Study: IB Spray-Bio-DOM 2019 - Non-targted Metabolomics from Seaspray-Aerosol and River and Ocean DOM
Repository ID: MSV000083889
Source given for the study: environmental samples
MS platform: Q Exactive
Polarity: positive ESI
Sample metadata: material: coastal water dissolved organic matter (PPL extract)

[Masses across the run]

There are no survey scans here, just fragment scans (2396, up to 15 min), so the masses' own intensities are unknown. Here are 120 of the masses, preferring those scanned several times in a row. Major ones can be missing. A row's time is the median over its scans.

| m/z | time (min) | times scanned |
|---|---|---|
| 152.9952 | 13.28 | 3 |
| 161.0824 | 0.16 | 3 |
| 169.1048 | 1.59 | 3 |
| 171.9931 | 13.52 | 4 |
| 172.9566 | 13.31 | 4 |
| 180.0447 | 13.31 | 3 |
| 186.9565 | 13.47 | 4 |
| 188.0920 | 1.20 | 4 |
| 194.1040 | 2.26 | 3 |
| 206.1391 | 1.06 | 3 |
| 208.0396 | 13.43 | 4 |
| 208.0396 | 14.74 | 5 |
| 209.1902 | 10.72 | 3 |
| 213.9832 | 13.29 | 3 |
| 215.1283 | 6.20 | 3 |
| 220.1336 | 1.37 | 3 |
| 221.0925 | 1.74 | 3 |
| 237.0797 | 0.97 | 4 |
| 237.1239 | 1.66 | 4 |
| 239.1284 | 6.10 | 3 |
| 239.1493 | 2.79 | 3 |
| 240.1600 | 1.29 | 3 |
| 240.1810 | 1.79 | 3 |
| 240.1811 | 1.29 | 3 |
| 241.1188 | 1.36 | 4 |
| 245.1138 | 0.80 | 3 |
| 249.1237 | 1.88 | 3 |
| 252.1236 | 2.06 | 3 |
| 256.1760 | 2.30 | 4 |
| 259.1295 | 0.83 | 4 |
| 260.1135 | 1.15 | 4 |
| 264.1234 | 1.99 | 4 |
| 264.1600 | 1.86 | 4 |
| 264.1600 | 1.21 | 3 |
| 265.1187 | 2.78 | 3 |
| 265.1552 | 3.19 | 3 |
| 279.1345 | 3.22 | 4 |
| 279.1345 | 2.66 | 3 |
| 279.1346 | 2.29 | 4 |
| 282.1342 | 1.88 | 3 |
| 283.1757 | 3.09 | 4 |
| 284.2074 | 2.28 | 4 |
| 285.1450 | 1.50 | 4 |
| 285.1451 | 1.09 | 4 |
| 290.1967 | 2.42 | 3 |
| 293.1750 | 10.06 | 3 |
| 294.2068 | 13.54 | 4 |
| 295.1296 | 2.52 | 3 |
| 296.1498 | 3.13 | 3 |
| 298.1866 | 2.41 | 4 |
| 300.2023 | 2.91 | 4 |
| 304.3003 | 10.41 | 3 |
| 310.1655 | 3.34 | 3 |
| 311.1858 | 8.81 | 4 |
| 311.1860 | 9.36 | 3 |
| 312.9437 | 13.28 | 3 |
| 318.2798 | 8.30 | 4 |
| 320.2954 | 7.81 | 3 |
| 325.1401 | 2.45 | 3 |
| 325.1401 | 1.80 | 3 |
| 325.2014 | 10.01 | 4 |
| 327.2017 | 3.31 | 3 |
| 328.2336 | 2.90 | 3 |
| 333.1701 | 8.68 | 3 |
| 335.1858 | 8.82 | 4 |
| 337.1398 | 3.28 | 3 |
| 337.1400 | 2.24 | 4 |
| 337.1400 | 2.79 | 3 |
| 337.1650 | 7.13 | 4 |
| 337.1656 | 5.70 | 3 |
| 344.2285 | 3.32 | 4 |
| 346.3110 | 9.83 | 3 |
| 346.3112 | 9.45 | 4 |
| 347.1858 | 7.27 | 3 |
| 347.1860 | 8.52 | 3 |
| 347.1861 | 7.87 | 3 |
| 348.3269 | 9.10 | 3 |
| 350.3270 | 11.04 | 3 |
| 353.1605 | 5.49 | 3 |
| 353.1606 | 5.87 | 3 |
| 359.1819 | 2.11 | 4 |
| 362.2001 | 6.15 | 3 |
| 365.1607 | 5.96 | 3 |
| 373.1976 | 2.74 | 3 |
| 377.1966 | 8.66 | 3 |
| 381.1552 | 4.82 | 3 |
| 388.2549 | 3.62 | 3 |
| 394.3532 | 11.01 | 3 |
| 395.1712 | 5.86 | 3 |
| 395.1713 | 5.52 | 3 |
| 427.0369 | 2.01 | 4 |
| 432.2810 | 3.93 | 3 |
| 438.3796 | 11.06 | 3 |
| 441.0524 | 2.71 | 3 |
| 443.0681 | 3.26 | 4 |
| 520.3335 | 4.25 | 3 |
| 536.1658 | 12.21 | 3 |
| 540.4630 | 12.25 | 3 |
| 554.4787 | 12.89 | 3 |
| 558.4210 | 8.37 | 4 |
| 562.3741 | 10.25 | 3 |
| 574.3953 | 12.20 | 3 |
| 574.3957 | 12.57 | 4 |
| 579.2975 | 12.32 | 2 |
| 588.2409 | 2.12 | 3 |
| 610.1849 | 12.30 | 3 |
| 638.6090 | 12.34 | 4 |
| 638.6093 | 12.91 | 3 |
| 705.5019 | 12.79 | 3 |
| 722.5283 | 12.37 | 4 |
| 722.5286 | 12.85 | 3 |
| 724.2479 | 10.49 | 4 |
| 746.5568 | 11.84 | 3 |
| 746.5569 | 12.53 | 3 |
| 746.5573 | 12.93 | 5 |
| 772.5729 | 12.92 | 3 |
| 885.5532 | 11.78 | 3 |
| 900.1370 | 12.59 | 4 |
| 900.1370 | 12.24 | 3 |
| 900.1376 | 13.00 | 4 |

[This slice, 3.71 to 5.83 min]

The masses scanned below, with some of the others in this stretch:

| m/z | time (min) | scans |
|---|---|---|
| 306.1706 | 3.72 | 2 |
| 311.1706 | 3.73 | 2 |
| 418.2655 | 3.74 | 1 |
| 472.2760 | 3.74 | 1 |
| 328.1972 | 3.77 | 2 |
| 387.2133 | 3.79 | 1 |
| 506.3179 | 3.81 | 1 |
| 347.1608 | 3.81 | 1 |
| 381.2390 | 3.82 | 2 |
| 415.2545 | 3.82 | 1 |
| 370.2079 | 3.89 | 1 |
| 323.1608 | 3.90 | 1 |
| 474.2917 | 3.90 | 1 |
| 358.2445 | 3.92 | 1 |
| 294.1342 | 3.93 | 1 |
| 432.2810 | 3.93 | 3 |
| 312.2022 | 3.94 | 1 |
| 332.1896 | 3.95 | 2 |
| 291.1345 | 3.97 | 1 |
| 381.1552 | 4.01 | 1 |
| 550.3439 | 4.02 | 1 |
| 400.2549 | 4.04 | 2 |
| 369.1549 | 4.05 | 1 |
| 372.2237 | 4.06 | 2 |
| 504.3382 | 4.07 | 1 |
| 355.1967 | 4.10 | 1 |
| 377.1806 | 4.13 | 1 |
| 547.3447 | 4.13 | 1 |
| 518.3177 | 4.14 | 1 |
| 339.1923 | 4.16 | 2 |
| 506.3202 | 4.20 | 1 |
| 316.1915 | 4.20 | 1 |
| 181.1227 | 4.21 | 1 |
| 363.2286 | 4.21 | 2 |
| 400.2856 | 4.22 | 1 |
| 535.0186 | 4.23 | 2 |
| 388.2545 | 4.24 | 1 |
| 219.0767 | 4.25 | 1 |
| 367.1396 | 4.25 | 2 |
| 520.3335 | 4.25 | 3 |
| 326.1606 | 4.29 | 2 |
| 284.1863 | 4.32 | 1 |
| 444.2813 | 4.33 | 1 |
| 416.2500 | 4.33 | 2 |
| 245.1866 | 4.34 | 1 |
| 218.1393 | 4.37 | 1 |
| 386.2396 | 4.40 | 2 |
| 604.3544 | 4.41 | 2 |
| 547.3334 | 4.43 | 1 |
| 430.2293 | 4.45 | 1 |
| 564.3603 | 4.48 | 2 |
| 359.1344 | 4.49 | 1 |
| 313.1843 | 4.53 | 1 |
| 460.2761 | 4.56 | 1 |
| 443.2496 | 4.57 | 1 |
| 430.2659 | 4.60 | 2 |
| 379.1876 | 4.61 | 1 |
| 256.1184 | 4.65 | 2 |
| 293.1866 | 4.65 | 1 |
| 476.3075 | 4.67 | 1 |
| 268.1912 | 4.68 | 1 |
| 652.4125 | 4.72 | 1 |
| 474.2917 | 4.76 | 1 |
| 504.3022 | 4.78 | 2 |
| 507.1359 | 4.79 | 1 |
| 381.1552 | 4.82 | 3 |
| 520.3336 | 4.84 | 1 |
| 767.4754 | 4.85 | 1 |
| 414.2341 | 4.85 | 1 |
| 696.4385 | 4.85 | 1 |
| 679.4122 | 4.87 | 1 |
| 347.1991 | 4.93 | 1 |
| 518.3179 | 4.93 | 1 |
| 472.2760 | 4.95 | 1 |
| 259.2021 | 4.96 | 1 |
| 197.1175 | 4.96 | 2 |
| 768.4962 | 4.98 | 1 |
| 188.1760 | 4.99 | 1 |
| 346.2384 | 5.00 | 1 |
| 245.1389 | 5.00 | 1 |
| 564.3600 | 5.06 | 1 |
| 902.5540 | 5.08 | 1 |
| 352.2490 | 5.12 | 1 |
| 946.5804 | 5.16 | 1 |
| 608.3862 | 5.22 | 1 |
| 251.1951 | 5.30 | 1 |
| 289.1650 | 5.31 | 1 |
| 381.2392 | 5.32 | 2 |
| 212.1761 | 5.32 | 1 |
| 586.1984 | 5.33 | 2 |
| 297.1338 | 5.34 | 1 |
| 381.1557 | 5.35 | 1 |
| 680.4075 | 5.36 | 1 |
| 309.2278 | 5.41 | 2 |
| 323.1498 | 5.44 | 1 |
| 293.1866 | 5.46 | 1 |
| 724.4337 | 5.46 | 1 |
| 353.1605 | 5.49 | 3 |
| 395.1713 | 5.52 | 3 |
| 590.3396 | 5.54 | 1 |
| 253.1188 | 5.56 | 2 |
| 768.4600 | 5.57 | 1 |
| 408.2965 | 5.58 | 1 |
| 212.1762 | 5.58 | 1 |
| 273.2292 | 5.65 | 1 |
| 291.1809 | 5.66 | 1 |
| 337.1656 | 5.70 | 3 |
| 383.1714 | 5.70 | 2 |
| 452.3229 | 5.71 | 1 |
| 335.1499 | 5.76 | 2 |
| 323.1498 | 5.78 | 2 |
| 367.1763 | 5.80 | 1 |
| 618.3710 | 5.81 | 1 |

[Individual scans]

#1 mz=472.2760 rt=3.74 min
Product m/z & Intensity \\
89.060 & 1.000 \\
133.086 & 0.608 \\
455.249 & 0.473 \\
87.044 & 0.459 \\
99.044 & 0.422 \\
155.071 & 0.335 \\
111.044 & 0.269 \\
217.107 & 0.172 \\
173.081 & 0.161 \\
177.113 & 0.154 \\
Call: Assigned product ions: 133.086 C6H13O3+, 89.060 C4H9O2+. Ion C20H42NO11+, likely [M+NH4]+ of C20H38O11; structure open.
Structure candidates for C20H38O11 [M+NH4]+, most likely first: OCCOCCOCCOCCOC1COC2C(OCCOCCOCCO)COC12 (in silico): 12% | OCCOCCOCCOCCOC=COC=COCCOCCOCCOCCO (in silico): 3% | other: 85%

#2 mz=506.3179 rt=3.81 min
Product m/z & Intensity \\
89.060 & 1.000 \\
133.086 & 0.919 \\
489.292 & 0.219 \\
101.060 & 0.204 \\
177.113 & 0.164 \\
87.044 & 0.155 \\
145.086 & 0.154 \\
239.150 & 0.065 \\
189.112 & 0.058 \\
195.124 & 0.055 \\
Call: Peaks explained: 133.086 C6H13O3+, 89.060 C4H9O2+. Ion C21H48NO12+, likely [M+NH4]+ of C21H44O12; structure open.
Structure candidates for C21H44O12 [M+NH4]+, most likely first: OCCOCCOCCOCCOCCOCC(O)COCCOCCOCCOCCO (in silico): 6% | OCCOCCOCCOCCOCCOCCOCC(O)COCCOCCOCCO (in silico): 6% | other: 88%

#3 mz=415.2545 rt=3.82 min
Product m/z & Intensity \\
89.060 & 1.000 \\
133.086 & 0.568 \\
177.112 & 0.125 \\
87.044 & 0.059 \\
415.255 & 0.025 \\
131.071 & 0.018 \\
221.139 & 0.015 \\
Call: Assigned product ions: 133.086 C6H13O3+, 89.060 C4H9O2+. C18H38O10, [M+H]+: Nonaethylene glycol or an isomer (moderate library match). OCCOCCOCCOCCOCCOCCOCCOCCOCCO

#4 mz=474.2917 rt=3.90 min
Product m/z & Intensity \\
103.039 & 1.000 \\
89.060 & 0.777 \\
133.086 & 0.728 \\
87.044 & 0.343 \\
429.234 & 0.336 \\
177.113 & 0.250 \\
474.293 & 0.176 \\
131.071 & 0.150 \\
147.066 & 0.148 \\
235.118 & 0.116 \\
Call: Fragments: 429.234 C18H37O11+, 177.113 C8H17O4+, 133.086 C6H13O3+, 103.039 C4H7O3+, 89.060 C4H9O2+, 87.044 C4H7O2+. Ion C20H44NO11+, likely [M+NH4]+ of C20H40O11; structure open.
Structure candidates for C20H40O11 [M+NH4]+, most likely first: CCOC(=O)COCCOCCOCCOCCOCCOCCOCCOCCO (in silico): 19% | other: 81%

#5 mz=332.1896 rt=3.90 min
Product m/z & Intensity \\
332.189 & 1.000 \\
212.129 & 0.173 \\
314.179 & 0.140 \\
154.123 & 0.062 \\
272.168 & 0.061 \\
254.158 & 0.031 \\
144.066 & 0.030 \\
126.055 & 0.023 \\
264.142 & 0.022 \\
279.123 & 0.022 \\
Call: Formula C16H29NO4S ([M+H]+), rings plus double bonds: 3. No structure assigned.

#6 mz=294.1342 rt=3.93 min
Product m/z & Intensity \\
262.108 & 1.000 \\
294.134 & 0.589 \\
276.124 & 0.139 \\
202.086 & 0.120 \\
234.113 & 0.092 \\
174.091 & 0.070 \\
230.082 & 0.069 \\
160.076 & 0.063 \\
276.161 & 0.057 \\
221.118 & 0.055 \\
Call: Assigned product ions: 276.124 C15H18NO4+, 262.108 C14H16NO4+, 202.086 C12H12NO2+. Ion C15H20NO5+, likely [M+H]+ of C15H19NO5; structure open.

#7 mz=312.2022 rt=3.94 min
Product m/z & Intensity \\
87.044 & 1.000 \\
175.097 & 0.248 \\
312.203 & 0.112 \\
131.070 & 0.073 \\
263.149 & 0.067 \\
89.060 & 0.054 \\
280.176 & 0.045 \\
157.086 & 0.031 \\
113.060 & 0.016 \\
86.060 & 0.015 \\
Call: Assigned ions: 280.176 C12H26NO6+, 263.149 C12H23O6+, 131.070 C6H11O3+, 89.060 C4H9O2+, 87.044 C4H7O2+. Ion C13H30NO7+, likely [M+NH4]+ of C13H26O7; structure open.
Structure candidates for C13H26O7 [M+NH4]+, most likely first: COCCOCCOCCOCCOCCOC(C)=O: 18% | 2-methoxy-1,4,7,10,13,16-hexaoxacyclooctadecane, COC1COCCOCCOCCOCCOCCO1: 7% | COCCOCCOCCOCCOCCOCC=O: 3% | other: 72%

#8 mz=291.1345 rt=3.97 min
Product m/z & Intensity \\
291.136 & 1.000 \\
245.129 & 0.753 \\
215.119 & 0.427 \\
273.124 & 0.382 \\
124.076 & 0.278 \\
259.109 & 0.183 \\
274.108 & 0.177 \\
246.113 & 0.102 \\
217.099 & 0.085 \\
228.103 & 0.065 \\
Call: Assigned ions: 274.108 C15H16NO4+, 273.124 C15H17N2O3+, 259.109 C14H15N2O3+, 245.129 C14H17N2O2+, 215.119 C13H15N2O+, 124.076 C7H10NO+. Ion formula C15H19N2O4+; adduct and structure open.

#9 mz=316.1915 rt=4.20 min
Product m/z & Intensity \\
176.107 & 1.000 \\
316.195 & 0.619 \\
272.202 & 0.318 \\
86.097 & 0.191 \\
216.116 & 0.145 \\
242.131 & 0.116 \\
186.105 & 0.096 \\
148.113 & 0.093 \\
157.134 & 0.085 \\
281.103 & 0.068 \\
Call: Neutral losses: CO2 to 272.202. Assigned product ions: 272.202 C18H26NO+, 176.107 C11H14NO+. Best ion formula, uncertain: C19H26NO3+.

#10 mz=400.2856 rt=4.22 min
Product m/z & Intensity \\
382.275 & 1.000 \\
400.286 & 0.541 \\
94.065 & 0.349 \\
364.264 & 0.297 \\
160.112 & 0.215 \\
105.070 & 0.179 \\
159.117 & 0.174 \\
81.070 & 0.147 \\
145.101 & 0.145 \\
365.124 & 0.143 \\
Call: Assigned ions: 382.275 C25H36NO2+, 364.264 C25H34NO+, 160.112 C11H14N+, 159.117 C12H15+, 105.070 C8H9+, 94.065 C6H8N+. Ion C25H38NO3+, likely [M+H]+ of C25H37NO3; structure open.

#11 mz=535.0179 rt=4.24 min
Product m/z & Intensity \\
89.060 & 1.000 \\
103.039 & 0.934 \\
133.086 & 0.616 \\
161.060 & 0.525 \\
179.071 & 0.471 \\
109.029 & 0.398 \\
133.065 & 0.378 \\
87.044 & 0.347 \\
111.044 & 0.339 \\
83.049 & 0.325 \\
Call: Fragments with one fitting formula: 133.086 C6H13O3+, 109.029 C6H5O2+, 103.039 C4H7O3+, 89.060 C4H9O2+, 87.044 C4H7O2+. Often a marker: 133.086 (polyethylene glycol unit), 89.060 (polyethylene glycol unit); isomers are possible. No confident formula. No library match.

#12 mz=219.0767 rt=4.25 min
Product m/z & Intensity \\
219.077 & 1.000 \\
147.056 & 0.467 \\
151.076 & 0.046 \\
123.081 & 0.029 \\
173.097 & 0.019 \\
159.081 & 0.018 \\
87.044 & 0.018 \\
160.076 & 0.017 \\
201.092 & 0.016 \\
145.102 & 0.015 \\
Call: Peaks explained: 151.076 C9H11O2+, 147.056 C8H7N2O+. Tentatively O=C(O)CCn1cnc2ccccc2c1=O or a related isomer (C11H10N2O3, [M+H]+).
Structure candidates for C11H10N2O3 [M+H]+, most likely first: O=C(O)CCn1cnc2ccccc2c1=O: 13% | other: 87%

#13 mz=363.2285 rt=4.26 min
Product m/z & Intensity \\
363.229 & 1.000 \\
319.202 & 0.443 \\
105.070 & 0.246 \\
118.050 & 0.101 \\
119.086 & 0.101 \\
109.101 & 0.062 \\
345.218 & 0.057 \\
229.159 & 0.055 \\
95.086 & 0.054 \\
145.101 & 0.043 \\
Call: Assigned product ions: 319.202 C18H27N2O3+, 118.050 C4H8NO3+, 105.070 C8H9+. Ion formula C20H31N2O4+; adduct and structure open.

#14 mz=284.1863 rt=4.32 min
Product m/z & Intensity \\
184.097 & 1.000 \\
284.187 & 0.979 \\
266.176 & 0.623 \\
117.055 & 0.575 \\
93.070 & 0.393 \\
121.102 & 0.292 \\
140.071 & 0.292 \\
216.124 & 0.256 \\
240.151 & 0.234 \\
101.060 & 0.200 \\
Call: Fragments: 266.176 C15H24NO3+, 184.097 C9H14NO3+, 117.055 C5H9O3+, 93.070 C7H9+. Ion formula C15H26NO4+; adduct and structure open.

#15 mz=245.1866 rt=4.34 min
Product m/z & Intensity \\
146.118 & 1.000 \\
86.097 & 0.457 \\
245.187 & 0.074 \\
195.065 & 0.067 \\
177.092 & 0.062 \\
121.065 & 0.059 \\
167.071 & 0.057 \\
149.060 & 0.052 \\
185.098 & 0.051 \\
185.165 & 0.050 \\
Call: Peaks explained: 146.118 C7H16NO2+, 121.065 C8H9O+, 86.097 C5H12N+. Ion C12H25N2O3+, likely [M+H]+ of C12H24N2O3; structure open.
Structure candidates for C12H24N2O3 [M+H]+, most likely first: COC(=O)C(CC(C)C)NC(=O)C(N)C(C)C: 12% | other: 88%

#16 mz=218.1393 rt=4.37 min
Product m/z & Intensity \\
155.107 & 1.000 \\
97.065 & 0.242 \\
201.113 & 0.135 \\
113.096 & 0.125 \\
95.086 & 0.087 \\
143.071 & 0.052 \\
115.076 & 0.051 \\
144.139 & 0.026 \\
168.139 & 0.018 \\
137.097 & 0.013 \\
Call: Peaks explained: 201.113 C10H17O4+, 155.107 C9H15O2+, 113.096 C7H13O+, 97.065 C6H9O+. Ion formula C10H20NO4+; adduct and structure open.

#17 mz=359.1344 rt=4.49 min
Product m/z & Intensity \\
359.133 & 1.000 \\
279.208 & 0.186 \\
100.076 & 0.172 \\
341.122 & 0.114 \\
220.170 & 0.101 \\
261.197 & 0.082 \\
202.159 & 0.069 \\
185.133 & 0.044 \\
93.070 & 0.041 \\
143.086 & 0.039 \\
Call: Best ion formula, uncertain: C16H23O9+. This ion alone may not settle the call.

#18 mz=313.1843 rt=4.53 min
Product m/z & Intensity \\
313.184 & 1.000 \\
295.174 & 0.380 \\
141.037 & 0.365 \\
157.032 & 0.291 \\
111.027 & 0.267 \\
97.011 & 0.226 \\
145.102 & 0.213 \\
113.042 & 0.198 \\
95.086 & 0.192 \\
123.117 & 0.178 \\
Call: Neutral losses: H2O to 295.174. Best ion formula, uncertain: C17H29O3S+. This scan alone may not settle the call.

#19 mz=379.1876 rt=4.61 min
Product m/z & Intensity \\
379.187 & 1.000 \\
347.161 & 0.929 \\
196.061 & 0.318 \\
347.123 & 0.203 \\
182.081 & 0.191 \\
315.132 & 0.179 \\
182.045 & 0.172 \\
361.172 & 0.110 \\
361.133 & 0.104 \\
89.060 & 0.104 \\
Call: Neutral losses: CH4O to 347.161. Fragments with one fitting formula: 89.060 C4H9O2+. No confident formula. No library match.

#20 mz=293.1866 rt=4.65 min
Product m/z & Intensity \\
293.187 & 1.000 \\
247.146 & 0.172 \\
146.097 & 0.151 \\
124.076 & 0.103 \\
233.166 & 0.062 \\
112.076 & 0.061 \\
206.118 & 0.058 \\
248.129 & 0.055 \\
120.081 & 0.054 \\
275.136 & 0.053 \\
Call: Neutral losses: C2H7N to 248.129, C2H6O to 247.146, C2H4O2 to 233.166. Best ion formula, uncertain: C16H25N2O3+. This ion alone may not settle the call.

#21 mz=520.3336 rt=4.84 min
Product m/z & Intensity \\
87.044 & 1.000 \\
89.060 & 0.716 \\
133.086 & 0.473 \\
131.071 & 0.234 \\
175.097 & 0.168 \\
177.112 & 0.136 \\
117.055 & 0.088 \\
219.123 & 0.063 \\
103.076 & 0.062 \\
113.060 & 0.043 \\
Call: Assigned ions: 133.086 C6H13O3+, 89.060 C4H9O2+, 87.044 C4H7O2+. [M+NH4]+ of C22H46O12; best candidate, uncertain: undecaethylene glycol, OCCOCCOCCOCCOCCOCCOCCOCCOCCOCCOCCO.
Structure candidates for C22H46O12 [M+NH4]+, most likely first: undecaethylene glycol, OCCOCCOCCOCCOCCOCCOCCOCCOCCOCCOCCO: 69% | other: 31%

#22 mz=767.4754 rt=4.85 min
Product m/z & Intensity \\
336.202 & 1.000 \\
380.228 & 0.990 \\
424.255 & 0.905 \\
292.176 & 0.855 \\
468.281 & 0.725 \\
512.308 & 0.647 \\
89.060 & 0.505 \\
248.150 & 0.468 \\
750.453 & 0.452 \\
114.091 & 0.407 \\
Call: Best ion formula, uncertain: C33H71N2O17+. This ion alone may not settle the call.

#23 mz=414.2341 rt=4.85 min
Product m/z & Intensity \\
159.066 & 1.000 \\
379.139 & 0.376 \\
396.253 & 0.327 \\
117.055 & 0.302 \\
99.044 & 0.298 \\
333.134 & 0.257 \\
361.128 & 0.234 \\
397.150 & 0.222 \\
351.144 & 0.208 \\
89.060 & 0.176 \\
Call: Ion formula C17H36NO10+; adduct and structure open. This scan alone may not settle the call.

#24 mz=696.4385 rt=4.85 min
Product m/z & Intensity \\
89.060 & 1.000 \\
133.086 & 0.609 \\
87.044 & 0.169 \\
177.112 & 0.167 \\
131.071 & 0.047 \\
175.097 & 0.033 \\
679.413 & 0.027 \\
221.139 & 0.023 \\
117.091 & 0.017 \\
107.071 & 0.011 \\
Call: Peaks explained: 133.086 C6H13O3+, 89.060 C4H9O2+, 87.044 C4H7O2+. Likely HO-PEG15-OH, OCCOCCOCCOCCOCCOCCOCCOCCOCCOCCOCCOCCOCCOCCOCCO (C30H62O16, [M+NH4]+).
Structure candidates for C30H62O16 [M+NH4]+, most likely first: HO-PEG15-OH, OCCOCCOCCOCCOCCOCCOCCOCCOCCOCCOCCOCCOCCOCCOCCO: 89% | other: 11%

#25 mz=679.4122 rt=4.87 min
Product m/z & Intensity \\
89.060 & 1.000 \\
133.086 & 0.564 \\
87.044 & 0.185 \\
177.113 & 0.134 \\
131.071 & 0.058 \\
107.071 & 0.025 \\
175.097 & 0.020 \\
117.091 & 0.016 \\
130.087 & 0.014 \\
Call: Appears at about the same time as scan 24, and the two masses fit one molecule, C30H62O16, as [M+NH4]+ there and [M+H]+ here. Fragment formulas: 177.113 C8H17O4+, 133.086 C6H13O3+, 89.060 C4H9O2+, 87.044 C4H7O2+. Likely HO-PEG15-OH, OCCOCCOCCOCCOCCOCCOCCOCCOCCOCCOCCOCCOCCOCCOCCO (C30H62O16, [M+H]+).
Structure candidates for C30H62O16 [M+H]+, most likely first: HO-PEG15-OH, OCCOCCOCCOCCOCCOCCOCCOCCOCCOCCOCCOCCOCCOCCOCCO: 86% | other: 14%

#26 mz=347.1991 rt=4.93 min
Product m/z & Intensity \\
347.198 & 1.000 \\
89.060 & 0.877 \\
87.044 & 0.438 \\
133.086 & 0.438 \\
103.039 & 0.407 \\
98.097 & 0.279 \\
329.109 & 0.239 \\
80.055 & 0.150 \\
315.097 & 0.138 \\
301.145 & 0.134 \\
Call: Fragments with one fitting formula: 133.086 C6H13O3+, 103.039 C4H7O3+, 98.097 C6H12N+, 89.060 C4H9O2+, 87.044 C4H7O2+. Often a marker: 133.086 (polyethylene glycol unit), 89.060 (polyethylene glycol unit); isomers are possible. No confident formula. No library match.

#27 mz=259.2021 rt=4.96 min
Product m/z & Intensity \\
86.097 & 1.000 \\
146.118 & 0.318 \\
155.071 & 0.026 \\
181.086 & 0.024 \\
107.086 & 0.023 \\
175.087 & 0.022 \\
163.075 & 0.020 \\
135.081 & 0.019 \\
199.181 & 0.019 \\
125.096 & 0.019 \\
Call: Assigned product ions: 146.118 C7H16NO2+, 86.097 C5H12N+. Tentatively Leu-leu-ome, COC(=O)C(CC(C)C)NC(=O)C(N)CC(C)C or a related isomer (C13H26N2O3, [M+H]+). Class: Carboxylic acids and derivatives.

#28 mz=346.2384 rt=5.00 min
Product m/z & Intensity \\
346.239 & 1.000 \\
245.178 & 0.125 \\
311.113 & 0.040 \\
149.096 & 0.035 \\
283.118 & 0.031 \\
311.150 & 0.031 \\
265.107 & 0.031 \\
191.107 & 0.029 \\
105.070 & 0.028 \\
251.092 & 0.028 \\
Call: Best ion formula, uncertain: C21H32NO3+. This scan alone may not settle the call.

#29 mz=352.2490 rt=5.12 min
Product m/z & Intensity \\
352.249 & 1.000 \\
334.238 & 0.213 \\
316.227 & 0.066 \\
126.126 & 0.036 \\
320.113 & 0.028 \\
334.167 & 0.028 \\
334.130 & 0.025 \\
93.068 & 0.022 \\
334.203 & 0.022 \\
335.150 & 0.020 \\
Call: Neutral losses: H2O to 334.238, 2 H2O to 316.227. Ranked ion formulas (unconfirmed): C20H34NO4+, score 0.86. Top candidate: [M+H]+ of C20H33NO4. If C20H34NO4+: assigned ions: 334.238 C20H32NO3+, 316.227 C20H30NO2+. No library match.

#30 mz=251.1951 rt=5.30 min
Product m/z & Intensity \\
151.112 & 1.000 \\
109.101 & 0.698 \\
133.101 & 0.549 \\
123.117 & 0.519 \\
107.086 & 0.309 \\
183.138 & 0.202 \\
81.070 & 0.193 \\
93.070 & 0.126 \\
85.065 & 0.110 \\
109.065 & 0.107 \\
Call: No confident formula. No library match.

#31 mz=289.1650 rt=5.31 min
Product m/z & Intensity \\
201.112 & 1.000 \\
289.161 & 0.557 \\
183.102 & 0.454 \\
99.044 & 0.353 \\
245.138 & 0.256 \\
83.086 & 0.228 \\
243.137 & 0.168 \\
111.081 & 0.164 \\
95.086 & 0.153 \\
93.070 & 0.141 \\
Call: Ranked ion formulas (unconfirmed): C14H25O6+, score 0.65. Top candidate: [M+H]+ of C14H24O6. If C14H25O6+: assigned product ions: 201.112 C10H17O4+, 183.102 C10H15O3+. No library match.

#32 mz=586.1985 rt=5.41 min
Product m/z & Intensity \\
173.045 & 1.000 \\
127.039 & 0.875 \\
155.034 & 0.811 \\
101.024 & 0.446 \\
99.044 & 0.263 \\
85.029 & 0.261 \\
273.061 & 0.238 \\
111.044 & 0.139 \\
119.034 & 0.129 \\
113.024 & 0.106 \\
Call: Fragment formulas: 173.045 C7H9O5+, 155.034 C7H7O4+, 127.039 C6H7O3+, 101.024 C4H5O3+. Ion formula C22H36NO17+; adduct and structure open.

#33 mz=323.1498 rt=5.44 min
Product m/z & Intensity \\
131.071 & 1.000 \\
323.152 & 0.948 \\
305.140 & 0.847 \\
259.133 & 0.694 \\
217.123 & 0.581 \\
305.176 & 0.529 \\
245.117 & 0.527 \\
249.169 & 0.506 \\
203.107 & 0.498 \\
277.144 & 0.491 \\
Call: Fragment formulas: 305.140 C17H21O5+, 259.133 C16H19O3+, 131.071 C6H11O3+. Ion C17H23O6+, likely [M+H]+ of C17H22O6; structure open.

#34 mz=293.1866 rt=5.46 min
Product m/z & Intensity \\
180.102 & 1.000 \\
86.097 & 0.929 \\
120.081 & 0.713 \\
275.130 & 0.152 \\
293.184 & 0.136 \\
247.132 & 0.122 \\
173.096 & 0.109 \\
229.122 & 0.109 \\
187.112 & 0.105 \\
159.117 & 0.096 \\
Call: Fragments: 180.102 C10H14NO2+, 173.096 C12H13O+, 120.081 C8H10N+, 86.097 C5H12N+. Tentatively COC(=O)C(Cc1ccccc1)NC(=O)C(N)CC(C)C or a related isomer (C16H24N2O3, [M+H]+). Class: Carboxylic acids and derivatives.
Structure candidates for C16H24N2O3 [M+H]+, most likely first: COC(=O)C(Cc1ccccc1)NC(=O)C(N)CC(C)C: 39% | other: 61%

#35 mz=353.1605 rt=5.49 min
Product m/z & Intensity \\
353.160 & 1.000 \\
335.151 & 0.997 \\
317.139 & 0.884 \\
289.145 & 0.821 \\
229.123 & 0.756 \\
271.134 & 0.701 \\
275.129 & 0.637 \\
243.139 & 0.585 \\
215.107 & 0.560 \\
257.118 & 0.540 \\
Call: Assigned product ions: 335.151 C18H23O6+, 317.139 C18H21O5+, 289.145 C17H21O4+. Ion C18H25O7+, likely [M+H]+ of C18H24O7; structure open.

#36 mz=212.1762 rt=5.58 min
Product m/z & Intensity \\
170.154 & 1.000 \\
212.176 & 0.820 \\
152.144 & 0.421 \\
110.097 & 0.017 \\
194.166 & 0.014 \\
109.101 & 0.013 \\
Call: Peaks explained: 170.154 C10H20NO+, 152.144 C10H18N+. Ion C11H22N3O+, likely [M+H]+ of C11H21N3O; structure open.

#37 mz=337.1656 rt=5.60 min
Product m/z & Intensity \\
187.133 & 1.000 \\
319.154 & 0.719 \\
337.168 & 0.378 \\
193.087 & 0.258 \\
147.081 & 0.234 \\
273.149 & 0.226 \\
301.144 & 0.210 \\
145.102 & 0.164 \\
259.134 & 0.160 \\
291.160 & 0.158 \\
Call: Assigned ions: 319.154 C18H23O5+, 193.087 C11H13O3+, 187.133 C10H19O3+, 147.081 C10H11O+. Ion C18H25O6+, likely [M+H]+ of C18H24O6; structure open.

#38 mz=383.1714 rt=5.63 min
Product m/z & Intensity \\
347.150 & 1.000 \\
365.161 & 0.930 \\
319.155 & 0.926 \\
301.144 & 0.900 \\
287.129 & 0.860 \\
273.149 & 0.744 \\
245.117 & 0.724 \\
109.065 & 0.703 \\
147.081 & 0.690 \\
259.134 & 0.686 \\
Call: Fragments: 347.150 C19H23O6+, 319.155 C18H23O5+, 301.144 C18H21O4+, 287.129 C17H19O4+, 273.149 C17H21O3+, 245.117 C15H17O3+. Ion C19H27O8+, likely [M+H]+ of C19H26O8; structure open.

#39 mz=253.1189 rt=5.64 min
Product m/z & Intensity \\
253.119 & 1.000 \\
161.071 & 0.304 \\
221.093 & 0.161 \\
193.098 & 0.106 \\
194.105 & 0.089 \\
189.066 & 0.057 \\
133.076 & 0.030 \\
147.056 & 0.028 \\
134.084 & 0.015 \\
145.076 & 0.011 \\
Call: Peaks explained: 221.093 C11H13N2O3+, 193.098 C10H13N2O2+, 189.066 C10H9N2O2+, 161.071 C9H9N2O+. Ion formula C12H17N2O4+; adduct and structure open.

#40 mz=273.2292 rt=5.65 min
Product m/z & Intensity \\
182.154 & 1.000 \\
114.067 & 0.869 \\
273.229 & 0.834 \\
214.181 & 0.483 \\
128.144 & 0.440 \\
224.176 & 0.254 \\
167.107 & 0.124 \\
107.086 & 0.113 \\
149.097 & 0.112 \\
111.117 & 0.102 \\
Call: Ion C13H29N4O2+, likely [M+H]+ of C13H28N4O2; structure open.

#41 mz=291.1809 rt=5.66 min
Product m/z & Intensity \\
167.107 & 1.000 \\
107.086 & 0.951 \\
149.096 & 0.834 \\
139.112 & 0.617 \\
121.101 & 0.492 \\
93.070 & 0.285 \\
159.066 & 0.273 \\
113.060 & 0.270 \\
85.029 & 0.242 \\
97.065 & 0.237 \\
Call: Fragments: 149.096 C10H13O+, 107.086 C8H11+. Ion C14H27O6+, likely [M+H]+ of C14H26O6; structure open.

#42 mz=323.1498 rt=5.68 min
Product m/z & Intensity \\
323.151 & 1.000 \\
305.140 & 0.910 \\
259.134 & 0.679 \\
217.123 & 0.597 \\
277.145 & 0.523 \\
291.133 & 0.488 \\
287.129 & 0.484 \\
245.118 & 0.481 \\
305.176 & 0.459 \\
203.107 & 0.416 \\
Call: Peaks explained: 305.140 C17H21O5+, 259.134 C16H19O3+. Ion C17H23O6+, likely [M+H]+ of C17H22O6; structure open.

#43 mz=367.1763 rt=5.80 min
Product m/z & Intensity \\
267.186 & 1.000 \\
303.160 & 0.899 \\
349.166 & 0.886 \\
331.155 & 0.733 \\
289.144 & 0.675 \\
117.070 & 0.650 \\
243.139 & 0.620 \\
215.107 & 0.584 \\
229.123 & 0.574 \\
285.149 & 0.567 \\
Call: Neutral losses: H2O to 349.166, 2 H2O to 331.155, CH2O2 + H2O to 303.160. Ion C19H27O7+, likely [M+H]+ of C19H26O7; structure open. This scan alone may not settle the call.

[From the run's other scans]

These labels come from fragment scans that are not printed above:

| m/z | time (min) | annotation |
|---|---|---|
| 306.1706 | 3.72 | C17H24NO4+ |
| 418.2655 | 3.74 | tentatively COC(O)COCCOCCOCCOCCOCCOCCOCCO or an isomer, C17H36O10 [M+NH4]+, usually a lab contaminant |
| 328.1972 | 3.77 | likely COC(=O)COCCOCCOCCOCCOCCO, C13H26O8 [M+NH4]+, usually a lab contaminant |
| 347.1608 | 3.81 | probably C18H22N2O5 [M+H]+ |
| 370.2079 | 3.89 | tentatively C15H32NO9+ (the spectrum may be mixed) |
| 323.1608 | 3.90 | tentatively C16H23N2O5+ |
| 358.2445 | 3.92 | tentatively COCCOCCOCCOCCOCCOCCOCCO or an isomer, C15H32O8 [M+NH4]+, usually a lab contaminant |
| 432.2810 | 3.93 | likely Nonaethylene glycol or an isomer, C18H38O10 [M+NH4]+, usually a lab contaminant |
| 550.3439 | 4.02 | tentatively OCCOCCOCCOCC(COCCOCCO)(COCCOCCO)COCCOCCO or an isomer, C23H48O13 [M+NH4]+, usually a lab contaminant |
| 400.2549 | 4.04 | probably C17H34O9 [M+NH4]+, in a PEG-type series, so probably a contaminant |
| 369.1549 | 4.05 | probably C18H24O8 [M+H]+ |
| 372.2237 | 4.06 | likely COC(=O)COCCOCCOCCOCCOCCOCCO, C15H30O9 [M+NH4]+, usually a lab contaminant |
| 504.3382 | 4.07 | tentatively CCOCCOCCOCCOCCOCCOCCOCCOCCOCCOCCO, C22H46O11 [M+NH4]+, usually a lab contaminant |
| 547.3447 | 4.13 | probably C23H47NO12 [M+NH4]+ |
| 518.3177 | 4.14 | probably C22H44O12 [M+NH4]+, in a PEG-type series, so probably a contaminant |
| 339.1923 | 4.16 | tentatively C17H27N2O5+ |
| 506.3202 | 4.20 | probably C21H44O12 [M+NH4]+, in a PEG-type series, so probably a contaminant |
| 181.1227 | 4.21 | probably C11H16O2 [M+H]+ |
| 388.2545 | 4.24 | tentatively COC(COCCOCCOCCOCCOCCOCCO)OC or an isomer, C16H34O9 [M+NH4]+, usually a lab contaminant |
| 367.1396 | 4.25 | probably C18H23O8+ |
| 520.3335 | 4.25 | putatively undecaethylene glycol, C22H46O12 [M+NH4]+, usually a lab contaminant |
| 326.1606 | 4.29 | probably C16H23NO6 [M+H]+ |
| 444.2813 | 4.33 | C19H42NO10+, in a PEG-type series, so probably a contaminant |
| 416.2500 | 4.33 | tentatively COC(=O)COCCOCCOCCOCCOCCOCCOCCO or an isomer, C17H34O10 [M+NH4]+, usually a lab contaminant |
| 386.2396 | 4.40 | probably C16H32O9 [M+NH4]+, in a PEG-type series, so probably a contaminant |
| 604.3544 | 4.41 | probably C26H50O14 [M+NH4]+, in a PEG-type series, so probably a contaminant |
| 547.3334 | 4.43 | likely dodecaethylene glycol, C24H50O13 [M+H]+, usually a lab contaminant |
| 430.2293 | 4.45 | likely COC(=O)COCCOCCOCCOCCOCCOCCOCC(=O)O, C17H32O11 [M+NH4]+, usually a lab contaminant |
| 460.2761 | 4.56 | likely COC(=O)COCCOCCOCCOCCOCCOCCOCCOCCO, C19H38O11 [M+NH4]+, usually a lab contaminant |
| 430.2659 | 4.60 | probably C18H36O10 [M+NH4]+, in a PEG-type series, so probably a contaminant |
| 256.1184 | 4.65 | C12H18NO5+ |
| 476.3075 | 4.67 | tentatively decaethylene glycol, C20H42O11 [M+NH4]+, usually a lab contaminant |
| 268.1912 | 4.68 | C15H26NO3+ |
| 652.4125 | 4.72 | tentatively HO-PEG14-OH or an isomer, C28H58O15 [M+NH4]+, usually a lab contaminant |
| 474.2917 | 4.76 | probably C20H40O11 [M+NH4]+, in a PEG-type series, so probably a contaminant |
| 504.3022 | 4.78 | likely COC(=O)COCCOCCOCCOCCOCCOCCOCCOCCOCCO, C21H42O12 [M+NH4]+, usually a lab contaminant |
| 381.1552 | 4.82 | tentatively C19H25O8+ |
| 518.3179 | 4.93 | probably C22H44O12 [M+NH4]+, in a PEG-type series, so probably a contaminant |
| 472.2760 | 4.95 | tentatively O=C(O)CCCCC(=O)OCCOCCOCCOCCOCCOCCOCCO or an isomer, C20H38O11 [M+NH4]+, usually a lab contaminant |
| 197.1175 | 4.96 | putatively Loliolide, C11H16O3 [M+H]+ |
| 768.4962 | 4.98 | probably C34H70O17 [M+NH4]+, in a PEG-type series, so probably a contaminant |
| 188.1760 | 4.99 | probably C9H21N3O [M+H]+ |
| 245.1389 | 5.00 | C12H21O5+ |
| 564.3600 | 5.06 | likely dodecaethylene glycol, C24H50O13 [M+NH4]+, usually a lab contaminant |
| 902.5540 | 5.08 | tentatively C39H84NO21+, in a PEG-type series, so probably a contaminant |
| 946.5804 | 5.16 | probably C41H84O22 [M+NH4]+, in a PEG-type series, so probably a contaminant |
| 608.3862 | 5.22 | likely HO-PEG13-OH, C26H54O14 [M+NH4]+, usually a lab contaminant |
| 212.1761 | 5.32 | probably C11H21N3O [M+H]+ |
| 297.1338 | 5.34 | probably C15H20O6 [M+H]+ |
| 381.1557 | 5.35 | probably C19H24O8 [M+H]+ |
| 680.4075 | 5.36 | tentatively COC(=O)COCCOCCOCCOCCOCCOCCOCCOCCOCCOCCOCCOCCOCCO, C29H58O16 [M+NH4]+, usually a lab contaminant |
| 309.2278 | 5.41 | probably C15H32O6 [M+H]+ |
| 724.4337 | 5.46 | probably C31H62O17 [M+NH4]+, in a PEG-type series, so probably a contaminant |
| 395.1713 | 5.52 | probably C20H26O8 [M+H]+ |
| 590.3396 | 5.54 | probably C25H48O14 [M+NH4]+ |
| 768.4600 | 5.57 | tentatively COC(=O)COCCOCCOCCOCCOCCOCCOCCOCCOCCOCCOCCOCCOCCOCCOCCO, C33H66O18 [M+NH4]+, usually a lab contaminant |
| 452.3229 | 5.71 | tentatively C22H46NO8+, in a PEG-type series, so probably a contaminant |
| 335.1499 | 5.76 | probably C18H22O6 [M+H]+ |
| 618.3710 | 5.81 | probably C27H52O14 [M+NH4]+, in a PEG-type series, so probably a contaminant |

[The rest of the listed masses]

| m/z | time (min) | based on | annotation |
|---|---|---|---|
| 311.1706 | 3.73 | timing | probably [M+H]+ of the molecule that gives 328.1972 (likely COC(=O)COCCOCCOCCOCCOCCO), usually a lab contaminant |
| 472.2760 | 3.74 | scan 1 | probably C20H38O11 [M+NH4]+, in a PEG-type series, so probably a contaminant |
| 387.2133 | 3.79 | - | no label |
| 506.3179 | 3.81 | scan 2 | probably C21H44O12 [M+NH4]+, in a PEG-type series, so probably a contaminant |
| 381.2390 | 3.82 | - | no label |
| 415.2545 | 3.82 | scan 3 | tentatively Nonaethylene glycol or an isomer, C18H38O10 [M+H]+, usually a lab contaminant |
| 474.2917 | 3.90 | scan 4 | probably C20H40O11 [M+NH4]+, in a PEG-type series, so probably a contaminant |
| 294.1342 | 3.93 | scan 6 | probably C15H19NO5 [M+H]+ |
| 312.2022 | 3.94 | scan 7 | probably C13H26O7 [M+NH4]+, in a PEG-type series, so probably a contaminant |
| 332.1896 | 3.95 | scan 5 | probably C16H29NO4S [M+H]+ |
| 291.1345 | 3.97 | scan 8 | C15H19N2O4+ |
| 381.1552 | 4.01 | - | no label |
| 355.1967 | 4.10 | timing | probably [M+H]+ of the molecule that gives 372.2237 (likely COC(=O)COCCOCCOCCOCCOCCOCCO), usually a lab contaminant |
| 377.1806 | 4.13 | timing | probably [M+Na]+ of the molecule that gives 372.2237 (likely COC(=O)COCCOCCOCCOCCOCCOCCO), usually a lab contaminant |
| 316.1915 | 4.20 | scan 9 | tentatively C19H26NO3+ |
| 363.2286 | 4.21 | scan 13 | C20H31N2O4+ |
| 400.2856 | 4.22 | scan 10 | probably C25H37NO3 [M+H]+ |
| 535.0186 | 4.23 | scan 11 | no label |
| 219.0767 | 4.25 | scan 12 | tentatively O=C(O)CCn1cnc2ccccc2c1=O or an isomer, C11H10N2O3 [M+H]+ |
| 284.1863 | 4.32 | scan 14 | C15H26NO4+ |
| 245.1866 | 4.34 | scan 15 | probably C12H24N2O3 [M+H]+ |
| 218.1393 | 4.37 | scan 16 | C10H20NO4+ |
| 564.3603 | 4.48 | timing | probably [M+NH4]+ of the molecule that gives 547.3334 (likely dodecaethylene glycol), usually a lab contaminant |
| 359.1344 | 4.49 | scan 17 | tentatively C16H23O9+ |
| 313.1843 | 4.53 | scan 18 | tentatively C17H29O3S+ |
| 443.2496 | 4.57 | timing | probably [M+H]+ of the molecule that gives 460.2761 (likely COC(=O)COCCOCCOCCOCCOCCOCCOCCOCCO), usually a lab contaminant |
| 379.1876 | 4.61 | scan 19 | no label |
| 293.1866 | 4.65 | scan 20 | tentatively C16H25N2O3+ |
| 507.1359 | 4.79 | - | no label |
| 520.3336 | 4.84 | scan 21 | tentatively undecaethylene glycol, C22H46O12 [M+NH4]+, usually a lab contaminant |
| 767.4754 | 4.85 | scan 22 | tentatively C33H71N2O17+ |
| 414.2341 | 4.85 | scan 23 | probably C17H36NO10+ |
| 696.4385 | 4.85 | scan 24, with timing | probably [M+NH4]+ of the molecule that gives 679.4122 (likely HO-PEG15-OH), usually a lab contaminant |
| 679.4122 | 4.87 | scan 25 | likely HO-PEG15-OH, C30H62O16 [M+H]+, usually a lab contaminant |
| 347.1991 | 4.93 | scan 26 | no label |
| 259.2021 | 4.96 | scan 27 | tentatively Leu-leu-ome or an isomer, C13H26N2O3 [M+H]+ |
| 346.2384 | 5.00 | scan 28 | tentatively C21H32NO3+ |
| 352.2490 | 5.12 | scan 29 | no label |
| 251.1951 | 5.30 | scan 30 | no label |
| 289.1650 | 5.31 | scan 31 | no label |
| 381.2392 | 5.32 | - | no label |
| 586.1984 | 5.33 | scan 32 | C22H36NO17+ |
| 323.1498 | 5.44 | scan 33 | probably C17H22O6 [M+H]+ |
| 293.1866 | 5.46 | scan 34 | tentatively COC(=O)C(Cc1ccccc1)NC(=O)C(N)CC(C)C or an isomer, C16H24N2O3 [M+H]+ |
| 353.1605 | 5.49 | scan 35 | probably C18H24O7 [M+H]+ |
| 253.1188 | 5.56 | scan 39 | C12H17N2O4+ |
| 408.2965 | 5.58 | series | probably an ethoxylated polymer, one of a series with steps of C2H4O |
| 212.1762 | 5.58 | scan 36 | probably C11H21N3O [M+H]+ |
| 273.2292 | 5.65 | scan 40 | probably C13H28N4O2 [M+H]+ |
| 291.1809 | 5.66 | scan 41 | probably C14H26O6 [M+H]+ |
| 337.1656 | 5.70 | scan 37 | probably C18H24O6 [M+H]+ |
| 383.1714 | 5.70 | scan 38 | probably C19H26O8 [M+H]+ |
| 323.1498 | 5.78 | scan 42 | probably C17H22O6 [M+H]+ |
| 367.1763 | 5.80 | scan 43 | probably C19H26O7 [M+H]+ |

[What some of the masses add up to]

- At 3.77 min, 2 masses probably come from one molecule, likely COC(=O)COCCOCCOCCOCCOCCO (C13H26O8), usually a lab contaminant: 328.1972 [M+NH4]+ and 311.1706 [M+H]+.
- At 4.06 min, 3 masses probably come from one molecule, likely COC(=O)COCCOCCOCCOCCOCCOCCO (C15H30O9), usually a lab contaminant: 372.2237 [M+NH4]+, 355.1967 [M+H]+ and 377.1806 [M+Na]+.
- At 4.43 min, 2 masses probably come from one molecule, likely dodecaethylene glycol (C24H50O13), usually a lab contaminant: 547.3334 [M+H]+ and 564.3603 [M+NH4]+.
- At 4.56 min, 2 masses probably come from one molecule, likely COC(=O)COCCOCCOCCOCCOCCOCCOCCOCCO (C19H38O11), usually a lab contaminant: 460.2761 [M+NH4]+ and 443.2496 [M+H]+.
- At 4.87 min, 2 masses probably come from one molecule, likely HO-PEG15-OH (C30H62O16), usually a lab contaminant: 679.4122 [M+H]+ and 696.4385 [M+NH4]+.